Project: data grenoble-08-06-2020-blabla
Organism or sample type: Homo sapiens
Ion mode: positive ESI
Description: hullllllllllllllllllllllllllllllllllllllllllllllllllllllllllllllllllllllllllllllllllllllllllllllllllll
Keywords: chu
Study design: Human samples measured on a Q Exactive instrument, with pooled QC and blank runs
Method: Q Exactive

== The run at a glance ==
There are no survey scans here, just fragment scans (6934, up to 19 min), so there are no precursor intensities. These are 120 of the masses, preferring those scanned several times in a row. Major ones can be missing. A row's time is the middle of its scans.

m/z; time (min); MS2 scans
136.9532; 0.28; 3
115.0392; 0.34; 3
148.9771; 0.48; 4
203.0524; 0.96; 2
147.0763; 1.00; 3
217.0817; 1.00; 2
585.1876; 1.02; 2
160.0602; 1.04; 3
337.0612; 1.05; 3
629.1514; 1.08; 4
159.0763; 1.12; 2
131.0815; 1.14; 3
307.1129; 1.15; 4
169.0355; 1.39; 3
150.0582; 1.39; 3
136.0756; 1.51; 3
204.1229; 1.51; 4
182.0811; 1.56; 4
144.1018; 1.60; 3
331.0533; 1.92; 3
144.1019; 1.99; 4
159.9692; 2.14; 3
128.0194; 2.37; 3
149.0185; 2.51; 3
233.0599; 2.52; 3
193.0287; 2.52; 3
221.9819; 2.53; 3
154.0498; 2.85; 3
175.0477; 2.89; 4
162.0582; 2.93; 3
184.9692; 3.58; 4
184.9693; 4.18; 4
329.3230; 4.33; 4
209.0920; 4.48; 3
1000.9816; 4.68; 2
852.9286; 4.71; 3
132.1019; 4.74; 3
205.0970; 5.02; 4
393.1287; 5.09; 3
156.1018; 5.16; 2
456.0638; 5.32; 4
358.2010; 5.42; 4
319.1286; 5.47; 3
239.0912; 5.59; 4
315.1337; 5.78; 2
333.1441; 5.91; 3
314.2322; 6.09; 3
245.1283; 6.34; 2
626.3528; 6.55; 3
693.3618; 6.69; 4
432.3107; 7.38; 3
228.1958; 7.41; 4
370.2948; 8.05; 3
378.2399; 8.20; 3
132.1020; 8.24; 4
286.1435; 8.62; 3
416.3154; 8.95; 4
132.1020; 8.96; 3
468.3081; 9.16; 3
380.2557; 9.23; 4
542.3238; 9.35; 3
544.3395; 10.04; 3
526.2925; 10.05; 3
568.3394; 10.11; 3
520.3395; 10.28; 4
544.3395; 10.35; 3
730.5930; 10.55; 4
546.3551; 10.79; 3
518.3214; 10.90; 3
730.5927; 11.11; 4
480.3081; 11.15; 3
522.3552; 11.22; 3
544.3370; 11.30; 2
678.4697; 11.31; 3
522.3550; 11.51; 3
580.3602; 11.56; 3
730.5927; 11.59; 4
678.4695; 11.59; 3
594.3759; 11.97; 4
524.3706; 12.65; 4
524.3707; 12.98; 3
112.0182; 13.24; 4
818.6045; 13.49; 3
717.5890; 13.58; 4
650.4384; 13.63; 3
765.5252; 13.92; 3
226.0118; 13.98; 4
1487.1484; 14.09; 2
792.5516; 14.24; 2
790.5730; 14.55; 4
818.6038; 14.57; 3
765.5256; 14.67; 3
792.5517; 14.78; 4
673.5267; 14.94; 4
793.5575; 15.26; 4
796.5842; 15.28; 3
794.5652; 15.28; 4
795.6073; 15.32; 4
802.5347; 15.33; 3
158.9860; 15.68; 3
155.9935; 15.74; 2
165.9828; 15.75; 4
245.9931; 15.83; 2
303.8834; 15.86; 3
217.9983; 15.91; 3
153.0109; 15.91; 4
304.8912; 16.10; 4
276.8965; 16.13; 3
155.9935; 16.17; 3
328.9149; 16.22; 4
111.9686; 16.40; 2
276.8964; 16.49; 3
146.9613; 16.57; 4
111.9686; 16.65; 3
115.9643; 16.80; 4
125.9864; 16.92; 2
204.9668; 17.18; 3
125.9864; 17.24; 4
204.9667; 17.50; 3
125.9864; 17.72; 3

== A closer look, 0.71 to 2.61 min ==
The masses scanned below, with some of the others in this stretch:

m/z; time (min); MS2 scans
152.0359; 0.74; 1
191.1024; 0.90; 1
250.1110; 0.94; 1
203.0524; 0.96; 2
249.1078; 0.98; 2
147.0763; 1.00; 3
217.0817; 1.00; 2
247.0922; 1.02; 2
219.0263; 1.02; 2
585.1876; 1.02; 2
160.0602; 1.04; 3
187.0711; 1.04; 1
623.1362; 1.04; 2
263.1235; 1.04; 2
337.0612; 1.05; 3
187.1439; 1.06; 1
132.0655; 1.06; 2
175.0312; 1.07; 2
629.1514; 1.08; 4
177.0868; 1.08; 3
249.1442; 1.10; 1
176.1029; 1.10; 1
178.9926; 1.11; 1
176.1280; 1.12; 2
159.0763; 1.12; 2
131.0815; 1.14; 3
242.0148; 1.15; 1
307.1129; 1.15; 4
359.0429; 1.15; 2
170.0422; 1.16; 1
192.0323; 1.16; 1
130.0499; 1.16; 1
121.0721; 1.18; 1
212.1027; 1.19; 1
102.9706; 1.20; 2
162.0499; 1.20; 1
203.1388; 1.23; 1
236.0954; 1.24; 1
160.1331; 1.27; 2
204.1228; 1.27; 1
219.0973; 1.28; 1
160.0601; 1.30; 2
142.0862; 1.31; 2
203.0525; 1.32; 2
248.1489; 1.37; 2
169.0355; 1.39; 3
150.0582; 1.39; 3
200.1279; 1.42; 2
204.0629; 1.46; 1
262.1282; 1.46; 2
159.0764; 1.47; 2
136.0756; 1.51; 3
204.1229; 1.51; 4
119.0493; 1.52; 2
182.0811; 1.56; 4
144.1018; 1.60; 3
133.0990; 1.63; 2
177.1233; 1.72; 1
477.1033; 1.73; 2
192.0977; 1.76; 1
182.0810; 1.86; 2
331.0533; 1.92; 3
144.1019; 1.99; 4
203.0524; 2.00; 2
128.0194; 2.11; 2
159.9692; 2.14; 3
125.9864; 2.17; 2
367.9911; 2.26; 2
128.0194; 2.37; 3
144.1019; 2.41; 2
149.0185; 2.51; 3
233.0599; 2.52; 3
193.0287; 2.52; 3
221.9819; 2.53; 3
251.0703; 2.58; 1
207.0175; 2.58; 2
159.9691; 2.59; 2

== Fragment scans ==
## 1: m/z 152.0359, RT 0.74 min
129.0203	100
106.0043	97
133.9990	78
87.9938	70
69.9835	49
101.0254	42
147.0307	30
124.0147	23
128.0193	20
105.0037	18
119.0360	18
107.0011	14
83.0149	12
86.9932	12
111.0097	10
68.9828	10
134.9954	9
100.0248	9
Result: No formula scored well. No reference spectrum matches.

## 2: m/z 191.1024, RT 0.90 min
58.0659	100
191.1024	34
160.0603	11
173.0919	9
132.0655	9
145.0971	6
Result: Likely formula C7H14N2O4 ([M+H]+, ion C7H15N2O4+). (p = 0.98). Likely class: Carboxylic acids and derivatives.
Peaks:
  m/z 58.0659 C3H8N+
  m/z 132.0655 C5H10NO3+
  m/z 145.0971 C6H13N2O2+
  m/z 160.0603 C6H10NO4+
  m/z 173.0919 C7H13N2O3+
  m/z 191.1024 precursor

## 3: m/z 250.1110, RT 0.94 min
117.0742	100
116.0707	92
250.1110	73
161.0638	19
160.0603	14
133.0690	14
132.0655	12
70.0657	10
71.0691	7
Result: Ion formula C9H17N2O6+; adduct and structure open. The selected precursor is its M+1 isotope peak.

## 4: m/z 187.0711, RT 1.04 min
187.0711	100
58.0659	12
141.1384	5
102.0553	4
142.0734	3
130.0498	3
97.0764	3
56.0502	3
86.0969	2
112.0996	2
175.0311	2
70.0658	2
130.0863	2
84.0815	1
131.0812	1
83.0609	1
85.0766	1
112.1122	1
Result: Ion formula C7H11N2O4+; adduct and structure open. (p = 0.93).
Peaks:
  m/z 56.0502 C3H6N+
  m/z 58.0659 C3H8N+
  m/z 70.0658 C4H8N+
  m/z 83.0609 C4H7N2+
  m/z 84.0815 C5H10N+
  m/z 85.0766 C4H9N2+
  m/z 97.0764 C5H9N2+
  m/z 102.0553 C4H8NO2+
  m/z 130.0498 C5H8NO3+
  m/z 131.0812 C5H11N2O2+
  m/z 187.0711 precursor

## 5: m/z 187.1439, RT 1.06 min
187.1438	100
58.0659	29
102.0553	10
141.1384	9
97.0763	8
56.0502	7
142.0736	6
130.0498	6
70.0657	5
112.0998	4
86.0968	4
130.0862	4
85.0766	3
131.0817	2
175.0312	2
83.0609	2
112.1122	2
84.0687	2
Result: Ion formula C9H19N2O2+; adduct and structure open. (p = 0.92).
Peaks:
  m/z 56.0502 C3H6N+
  m/z 58.0659 C3H8N+
  m/z 70.0657 C4H8N+
  m/z 83.0609 C4H7N2+
  m/z 85.0766 C4H9N2+
  m/z 86.0968 C5H12N+
  m/z 97.0763 C5H9N2+
  m/z 102.0553 C4H8NO2+
  m/z 112.1122 C7H14N+
  m/z 130.0862 C6H12NO2+
  m/z 131.0817 C5H11N2O2+
  m/z 141.1384 C8H17N2+
  m/z 187.1438 precursor

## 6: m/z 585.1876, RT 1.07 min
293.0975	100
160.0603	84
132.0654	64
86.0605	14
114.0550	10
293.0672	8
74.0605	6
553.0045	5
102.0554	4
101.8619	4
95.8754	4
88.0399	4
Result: Ion formula C20H33N4O16+; adduct and structure open. (p = 0.99).
Peaks:
  m/z 74.0605 C3H8NO+
  m/z 86.0605 C4H8NO+
  m/z 88.0399 C3H6NO2+
  m/z 102.0554 C4H8NO2+
  m/z 114.0550 C5H8NO2+
  m/z 132.0654 C5H10NO3+
  m/z 160.0603 C6H10NO4+

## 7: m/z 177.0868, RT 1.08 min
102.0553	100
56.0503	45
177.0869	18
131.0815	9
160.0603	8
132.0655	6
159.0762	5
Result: Likely Ethylenediaminediacetic acid, O=C(O)CNCCNCC(=O)O (C6H12N2O4, [M+H]+). (p = 0.72). Likely class: Carboxylic acids and derivatives.
Chance of each structure for C6H12N2O4 [M+H]+:
  Ethylenediaminediacetic acid, O=C(O)CNCCNCC(=O)O 0.72
  2-[2-aminoethyl(carboxymethyl)amino]acetic acid, NCCN(CC(=O)O)CC(=O)O 0.11
  none of these 0.17
Peaks:
  m/z 56.0503 C3H6N+
  m/z 102.0553 C4H8NO2+ (piece *CCNCC(=O)O)
  m/z 131.0815 C5H11N2O2+
  m/z 132.0655 C5H10NO3+
  m/z 159.0762 C6H11N2O3+
  m/z 160.0603 C6H10NO4+
  m/z 177.0869 precursor

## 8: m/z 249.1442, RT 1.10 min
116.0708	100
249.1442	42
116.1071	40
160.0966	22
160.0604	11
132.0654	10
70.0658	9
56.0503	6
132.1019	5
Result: Ion formula C10H21N2O5+; adduct and structure open. (p = 0.98).
Peaks:
  m/z 56.0503 C3H6N+
  m/z 70.0658 C4H8N+
  m/z 116.0708 C5H10NO2+
  m/z 116.1071 C6H14NO+
  m/z 132.0654 C5H10NO3+
  m/z 132.1019 C6H14NO2+
  m/z 160.0604 C6H10NO4+
  m/z 160.0966 C7H14NO3+
  m/z 249.1442 precursor

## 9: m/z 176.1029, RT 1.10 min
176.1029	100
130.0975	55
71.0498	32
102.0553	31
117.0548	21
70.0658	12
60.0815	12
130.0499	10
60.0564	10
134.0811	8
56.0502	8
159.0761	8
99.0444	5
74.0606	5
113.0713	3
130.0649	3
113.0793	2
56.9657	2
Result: [M+H]+ of C6H13N3O3; best candidate, uncertain: 5-Guanidino-2-hydroxypentanoic acid, N=C(N)NCCCC(O)C(=O)O. (p = 0.60).
Chance of each structure for C6H13N3O3 [M+H]+:
  5-Guanidino-2-hydroxypentanoic acid, N=C(N)NCCCC(O)C(=O)O 0.60
  none of these 0.40
Peaks:
  m/z 56.0502 C3H6N+
  m/z 60.0815 C3H10N+
  m/z 70.0658 C4H8N+
  m/z 71.0498 C4H7O+
  m/z 74.0606 C3H8NO+
  m/z 99.0444 C5H7O2+
  m/z 102.0553 C4H8NO2+
  m/z 113.0713 C5H9N2O+
  m/z 117.0548 C5H9O3+
  m/z 130.0499 C5H8NO3+
  m/z 130.0975 C5H12N3O+
  m/z 134.0811 C5H12NO3+
  m/z 159.0761 C6H11N2O3+
  m/z 176.1029 precursor

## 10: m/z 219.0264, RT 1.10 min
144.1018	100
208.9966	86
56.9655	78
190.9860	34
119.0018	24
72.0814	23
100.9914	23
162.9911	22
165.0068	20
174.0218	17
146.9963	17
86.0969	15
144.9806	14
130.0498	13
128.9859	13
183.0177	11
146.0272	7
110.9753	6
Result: Small ions: 130.0498 C5H8NO3+. No formula scored well. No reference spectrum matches.

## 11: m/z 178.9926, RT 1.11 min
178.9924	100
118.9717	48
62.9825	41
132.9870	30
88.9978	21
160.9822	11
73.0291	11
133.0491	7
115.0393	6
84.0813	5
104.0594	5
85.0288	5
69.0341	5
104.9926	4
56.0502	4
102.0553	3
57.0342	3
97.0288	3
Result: Neutral losses: H2O to 160.9822, CH2O2 to 132.9870, C2H4O2 to 118.9717. No formula scored well. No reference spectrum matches.

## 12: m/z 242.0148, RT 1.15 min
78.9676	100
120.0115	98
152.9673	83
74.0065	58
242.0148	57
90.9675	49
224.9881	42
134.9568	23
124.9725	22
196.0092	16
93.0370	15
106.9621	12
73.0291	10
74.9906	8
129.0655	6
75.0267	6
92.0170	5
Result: Likely 3-Mercaptolactate-cysteine disulfide, NC(CSSCC(O)C(=O)O)C(=O)O (C6H11NO5S2, [M+H]+). (p = 0.75). Likely class: Carboxylic acids and derivatives.
Chance of each structure for C6H11NO5S2 [M+H]+:
  3-Mercaptolactate-cysteine disulfide, NC(CSSCC(O)C(=O)O)C(=O)O 0.75
  none of these 0.25
Peaks:
  m/z 73.0291 C3H5O2+
  m/z 74.0065 C2H4NS+
  m/z 74.9906 C2H3OS+
  m/z 75.0267 C3H7S+
  m/z 78.9676 CH3S2+
  m/z 90.9675 C2H3S2+
  m/z 92.0170 C2H6NOS+
  m/z 93.0370 C3H9OS+
  m/z 106.9621 C2H3OS2+
  m/z 120.0115 C3H6NO2S+
  m/z 124.9725 C2H5O2S2+
  m/z 134.9568 C3H3O2S2+
  m/z 152.9673 C3H5O3S2+
  m/z 242.0148 precursor

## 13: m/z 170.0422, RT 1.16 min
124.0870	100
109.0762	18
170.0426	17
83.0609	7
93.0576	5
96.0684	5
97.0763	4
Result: Tentative composition C5H9NNaO4+. Some main peaks are unassigned, so the spectrum may be mixed.

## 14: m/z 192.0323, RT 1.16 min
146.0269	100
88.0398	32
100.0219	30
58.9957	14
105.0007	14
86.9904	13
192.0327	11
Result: [M+H]+ of C6H9NO4S; best candidate, uncertain: 2-methyl-1,3-thiazolidine-2,4-dicarboxylic acid, CC1(C(=O)O)NC(C(=O)O)CS1. (p = 0.50).
Chance of each structure for C6H9NO4S [M+H]+:
  2-methyl-1,3-thiazolidine-2,4-dicarboxylic acid, CC1(C(=O)O)NC(C(=O)O)CS1 0.50
  2-(carboxymethyl)-1,3-thiazolidine-4-carboxylic acid, O=C(O)CC1NC(C(=O)O)CS1 0.08
  2-methyl-1,3-thiazolidine-2,5-dicarboxylic acid, CC1(C(=O)O)NCC(C(=O)O)S1 0.05
  thiomorpholine-3,5-dicarboxylic acid, O=C(O)C1CSCC(C(=O)O)N1 0.04
  none of these 0.33
Peaks:
  m/z 58.9957 C2H3S+
  m/z 86.9904 C3H3OS+
  m/z 88.0398 C3H6NO2+
  m/z 100.0219 C4H6NS+
  m/z 105.0007 C3H5O2S+
  m/z 146.0269 C5H8NO2S+
  m/z 192.0327 precursor

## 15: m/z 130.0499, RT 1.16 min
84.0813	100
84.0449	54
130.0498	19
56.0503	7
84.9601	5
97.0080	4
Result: Ion formula C5H8NO3+; adduct and structure open.

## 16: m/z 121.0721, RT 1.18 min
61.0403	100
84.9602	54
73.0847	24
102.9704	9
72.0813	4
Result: Tentative composition C2H9N4O2+. This spectrum alone may not be enough to confirm it. (p = 0.60)

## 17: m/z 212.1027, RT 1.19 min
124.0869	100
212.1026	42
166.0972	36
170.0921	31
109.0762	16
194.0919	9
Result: [M+H]+ of C9H13N3O3; best candidate, uncertain: N-Acetyl-1-methyl-histidine, CC(=O)NC(Cc1cn(C)cn1)C(=O)O. (p = 0.52). Likely class: Carboxylic acids and derivatives.
Chance of each structure for C9H13N3O3 [M+H]+:
  N-Acetyl-1-methyl-histidine, CC(=O)NC(Cc1cn(C)cn1)C(=O)O 0.52
  N-Acetyl-3-methylhistidine, CC(=O)NC(Cc1cncn1C)C(=O)O 0.05
  none of these 0.43
Peaks:
  m/z 109.0762 C6H9N2+
  m/z 124.0869 C6H10N3+
  m/z 166.0972 C8H12N3O+
  m/z 170.0921 C7H12N3O2+
  m/z 212.1026 precursor

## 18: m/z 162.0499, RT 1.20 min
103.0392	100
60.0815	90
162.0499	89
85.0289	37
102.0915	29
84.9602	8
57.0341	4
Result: No formula scored well. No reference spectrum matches.

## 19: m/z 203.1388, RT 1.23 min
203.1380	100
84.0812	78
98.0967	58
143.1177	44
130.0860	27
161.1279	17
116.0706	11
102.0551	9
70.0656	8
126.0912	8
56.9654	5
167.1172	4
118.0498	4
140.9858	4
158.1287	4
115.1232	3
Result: Likely N2-acetyl,N6-methyllysine, CNCCCCC(NC(C)=O)C(=O)O (C9H18N2O3, [M+H]+). (p = 0.74). Likely class: Carboxylic acids and derivatives.
Chance of each structure for C9H18N2O3 [M+H]+:
  N2-acetyl,N6-methyllysine, CNCCCCC(NC(C)=O)C(=O)O 0.74
  none of these 0.26
Peaks:
  m/z 70.0656 C4H8N+
  m/z 84.0812 C5H10N+
  m/z 98.0967 C6H12N+
  m/z 102.0551 C4H8NO2+
  m/z 115.1232 C6H15N2+
  m/z 116.0706 C5H10NO2+
  m/z 118.0498 C4H8NO3+ (piece *C(NC(C)=O)C(=O)O)
  m/z 126.0912 C7H12NO+
  m/z 130.0860 C6H12NO2+
  m/z 143.1177 C7H15N2O+
  m/z 161.1279 C7H17N2O2+
  m/z 203.1380 precursor

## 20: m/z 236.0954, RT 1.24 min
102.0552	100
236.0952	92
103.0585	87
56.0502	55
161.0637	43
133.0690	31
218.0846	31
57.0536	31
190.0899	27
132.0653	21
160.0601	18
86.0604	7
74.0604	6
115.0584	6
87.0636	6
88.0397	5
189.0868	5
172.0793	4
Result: Ion formula C8H15N2O6+; adduct and structure open. The selected precursor is its M+1 isotope peak.

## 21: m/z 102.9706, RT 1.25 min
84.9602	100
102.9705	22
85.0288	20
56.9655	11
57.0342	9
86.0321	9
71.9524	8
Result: Neutral losses: H2O to 84.9602, CH2O2 to 56.9655. No formula scored well. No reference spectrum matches.

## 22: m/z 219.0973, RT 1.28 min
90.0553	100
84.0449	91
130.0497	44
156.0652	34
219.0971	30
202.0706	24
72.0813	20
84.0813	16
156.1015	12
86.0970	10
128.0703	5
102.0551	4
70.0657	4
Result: Likely formula C8H14N2O5 ([M+H]+, ion C8H15N2O5+). (p = 0.98). Likely class: Carboxylic acids and derivatives.
Chance of each structure for C8H14N2O5 [M+H]+:
  CC(NC(=O)CCC(N)C(=O)O)C(=O)O 0.19
  none of these 0.81
Peaks:
  m/z 70.0657 C4H8N+
  m/z 72.0813 C4H10N+
  m/z 84.0449 C4H6NO+
  m/z 84.0813 C5H10N+
  m/z 86.0970 C5H12N+
  m/z 90.0553 C3H8NO2+
  m/z 102.0551 C4H8NO2+
  m/z 128.0703 C6H10NO2+
  m/z 130.0497 C5H8NO3+
  m/z 156.0652 C7H10NO3+
  m/z 202.0706 C8H12NO5+
  m/z 219.0971 precursor

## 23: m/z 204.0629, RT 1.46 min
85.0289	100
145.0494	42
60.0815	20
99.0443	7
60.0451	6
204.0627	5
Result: Ion formula C9H11NNaO3+; adduct and structure open. Another ion of the same compound would help confirm this. (p = 0.93).
Peaks:
  m/z 60.0451 C2H6NO+
  m/z 85.0289 C4H5O2+
  m/z 99.0443 C5H7O2+
  m/z 145.0494 C7H8NNaO+•
  m/z 204.0627 precursor

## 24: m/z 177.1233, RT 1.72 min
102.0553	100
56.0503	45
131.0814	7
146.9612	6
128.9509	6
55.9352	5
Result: Ion formula C7H17N2O3+; adduct and structure open. (p = 0.98). Likely class: Carboxylic acids and derivatives.
Peaks:
  m/z 56.0503 C3H6N+
  m/z 102.0553 C4H8NO2+
  m/z 131.0814 C5H11N2O2+

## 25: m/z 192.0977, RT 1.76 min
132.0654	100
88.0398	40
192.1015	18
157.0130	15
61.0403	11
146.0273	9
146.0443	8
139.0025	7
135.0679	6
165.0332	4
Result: Likely formula C6H13N3O4 ([M+H]+, ion C6H14N3O4+). (p = 0.93). Likely class: Carboxylic acids and derivatives.
Peaks:
  m/z 88.0398 C3H6NO2+
  m/z 132.0654 C5H10NO3+
  m/z 146.0443 C5H8NO4+

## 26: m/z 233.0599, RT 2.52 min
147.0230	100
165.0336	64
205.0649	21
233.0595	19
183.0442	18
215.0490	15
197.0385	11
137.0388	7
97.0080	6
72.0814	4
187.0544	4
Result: Level 4: C16H9O2+.
Peaks:
  m/z 183.0442 C12H7O2+
  m/z 205.0649 C15H9O+
  m/z 233.0595 precursor

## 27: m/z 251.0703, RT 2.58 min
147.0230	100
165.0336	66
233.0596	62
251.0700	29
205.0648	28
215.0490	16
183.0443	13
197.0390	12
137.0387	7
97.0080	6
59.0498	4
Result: The ion is best explained as C16H11O3+.
Peaks:
  m/z 183.0443 C12H7O2+
  m/z 205.0648 C15H9O+
  m/z 233.0596 C16H9O2+
  m/z 251.0700 precursor

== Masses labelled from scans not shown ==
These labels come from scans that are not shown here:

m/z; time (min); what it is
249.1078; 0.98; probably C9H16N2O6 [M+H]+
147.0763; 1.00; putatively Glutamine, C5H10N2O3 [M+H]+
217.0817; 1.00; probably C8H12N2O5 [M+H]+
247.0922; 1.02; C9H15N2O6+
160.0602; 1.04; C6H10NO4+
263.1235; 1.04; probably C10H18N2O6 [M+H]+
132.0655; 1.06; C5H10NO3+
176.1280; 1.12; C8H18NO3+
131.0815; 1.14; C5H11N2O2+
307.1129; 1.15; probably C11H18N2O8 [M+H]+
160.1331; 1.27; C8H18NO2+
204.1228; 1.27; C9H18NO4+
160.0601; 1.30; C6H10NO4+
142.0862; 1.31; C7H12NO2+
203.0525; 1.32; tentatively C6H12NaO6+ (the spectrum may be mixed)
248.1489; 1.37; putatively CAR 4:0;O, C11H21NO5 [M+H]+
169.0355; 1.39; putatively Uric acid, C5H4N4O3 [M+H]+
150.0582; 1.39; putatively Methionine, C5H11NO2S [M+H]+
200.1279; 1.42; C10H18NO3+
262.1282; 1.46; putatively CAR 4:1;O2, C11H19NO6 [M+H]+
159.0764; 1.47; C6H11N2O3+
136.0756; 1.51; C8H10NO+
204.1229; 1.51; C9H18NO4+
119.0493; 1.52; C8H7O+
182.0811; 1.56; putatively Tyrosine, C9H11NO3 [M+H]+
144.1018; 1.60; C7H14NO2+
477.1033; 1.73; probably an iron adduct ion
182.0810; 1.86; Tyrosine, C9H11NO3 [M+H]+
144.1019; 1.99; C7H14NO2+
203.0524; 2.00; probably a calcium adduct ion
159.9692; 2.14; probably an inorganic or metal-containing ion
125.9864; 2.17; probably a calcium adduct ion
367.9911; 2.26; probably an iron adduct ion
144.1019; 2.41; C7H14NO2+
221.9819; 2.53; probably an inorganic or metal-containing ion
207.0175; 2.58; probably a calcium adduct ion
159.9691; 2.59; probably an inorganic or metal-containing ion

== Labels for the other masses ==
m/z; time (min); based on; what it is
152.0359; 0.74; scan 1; unknown
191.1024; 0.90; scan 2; probably C7H14N2O4 [M+H]+
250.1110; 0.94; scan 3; perhaps an isotope peak of C9H17N2O6+
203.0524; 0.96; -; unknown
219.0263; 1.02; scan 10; unknown
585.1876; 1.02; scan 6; C20H33N4O16+
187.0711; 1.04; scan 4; C7H11N2O4+
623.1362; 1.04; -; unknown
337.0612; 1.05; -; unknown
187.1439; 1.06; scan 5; C9H19N2O2+
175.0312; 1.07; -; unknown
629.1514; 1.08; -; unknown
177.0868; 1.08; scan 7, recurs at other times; likely Ethylenediaminediacetic acid, C6H12N2O4 [M+H]+ (perhaps background, or a peak's tail)
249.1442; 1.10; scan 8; C10H21N2O5+
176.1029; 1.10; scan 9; tentatively 5-Guanidino-2-hydroxypentanoic acid, C6H13N3O3 [M+H]+
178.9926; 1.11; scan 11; unknown
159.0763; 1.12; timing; probably [M+H-NH3]+ of the molecule that gives 176.1029 (tentatively 5-Guanidino-2-hydroxypentanoic acid)
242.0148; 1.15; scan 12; likely 3-Mercaptolactate-cysteine disulfide, C6H11NO5S2 [M+H]+
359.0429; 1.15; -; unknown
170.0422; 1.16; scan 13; tentatively C5H9NNaO4+ (the spectrum may be mixed)
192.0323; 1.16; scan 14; tentatively 2-methyl-1,3-thiazolidine-2,4-dicarboxylic acid, C6H9NO4S [M+H]+
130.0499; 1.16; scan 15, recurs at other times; probably C5H8NO3+ (perhaps background, or a peak's tail)
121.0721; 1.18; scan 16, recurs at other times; tentatively C2H9N4O2+ (perhaps background, or a peak's tail)
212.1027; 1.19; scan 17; tentatively N-Acetyl-1-methyl-histidine, C9H13N3O3 [M+H]+
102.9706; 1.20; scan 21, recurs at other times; unknown (perhaps background, or a peak's tail)
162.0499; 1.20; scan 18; unknown
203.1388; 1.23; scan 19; likely N2-acetyl,N6-methyllysine, C9H18N2O3 [M+H]+
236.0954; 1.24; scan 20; perhaps an isotope peak of C8H15N2O6+
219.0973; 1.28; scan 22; probably C8H14N2O5 [M+H]+
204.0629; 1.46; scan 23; probably C9H11NNaO3+
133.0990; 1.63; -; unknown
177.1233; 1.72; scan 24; C7H17N2O3+
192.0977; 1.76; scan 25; probably C6H13N3O4 [M+H]+
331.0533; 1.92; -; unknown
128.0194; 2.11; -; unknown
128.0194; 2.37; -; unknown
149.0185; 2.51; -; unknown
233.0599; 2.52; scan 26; C16H9O2+
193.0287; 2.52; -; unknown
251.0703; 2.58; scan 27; C16H11O3+

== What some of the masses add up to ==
- At 1.10 min, 2 masses probably come from one molecule, tentatively 5-Guanidino-2-hydroxypentanoic acid (C6H13N3O3): 176.1029 [M+H]+ and 159.0763 [M+H-NH3]+.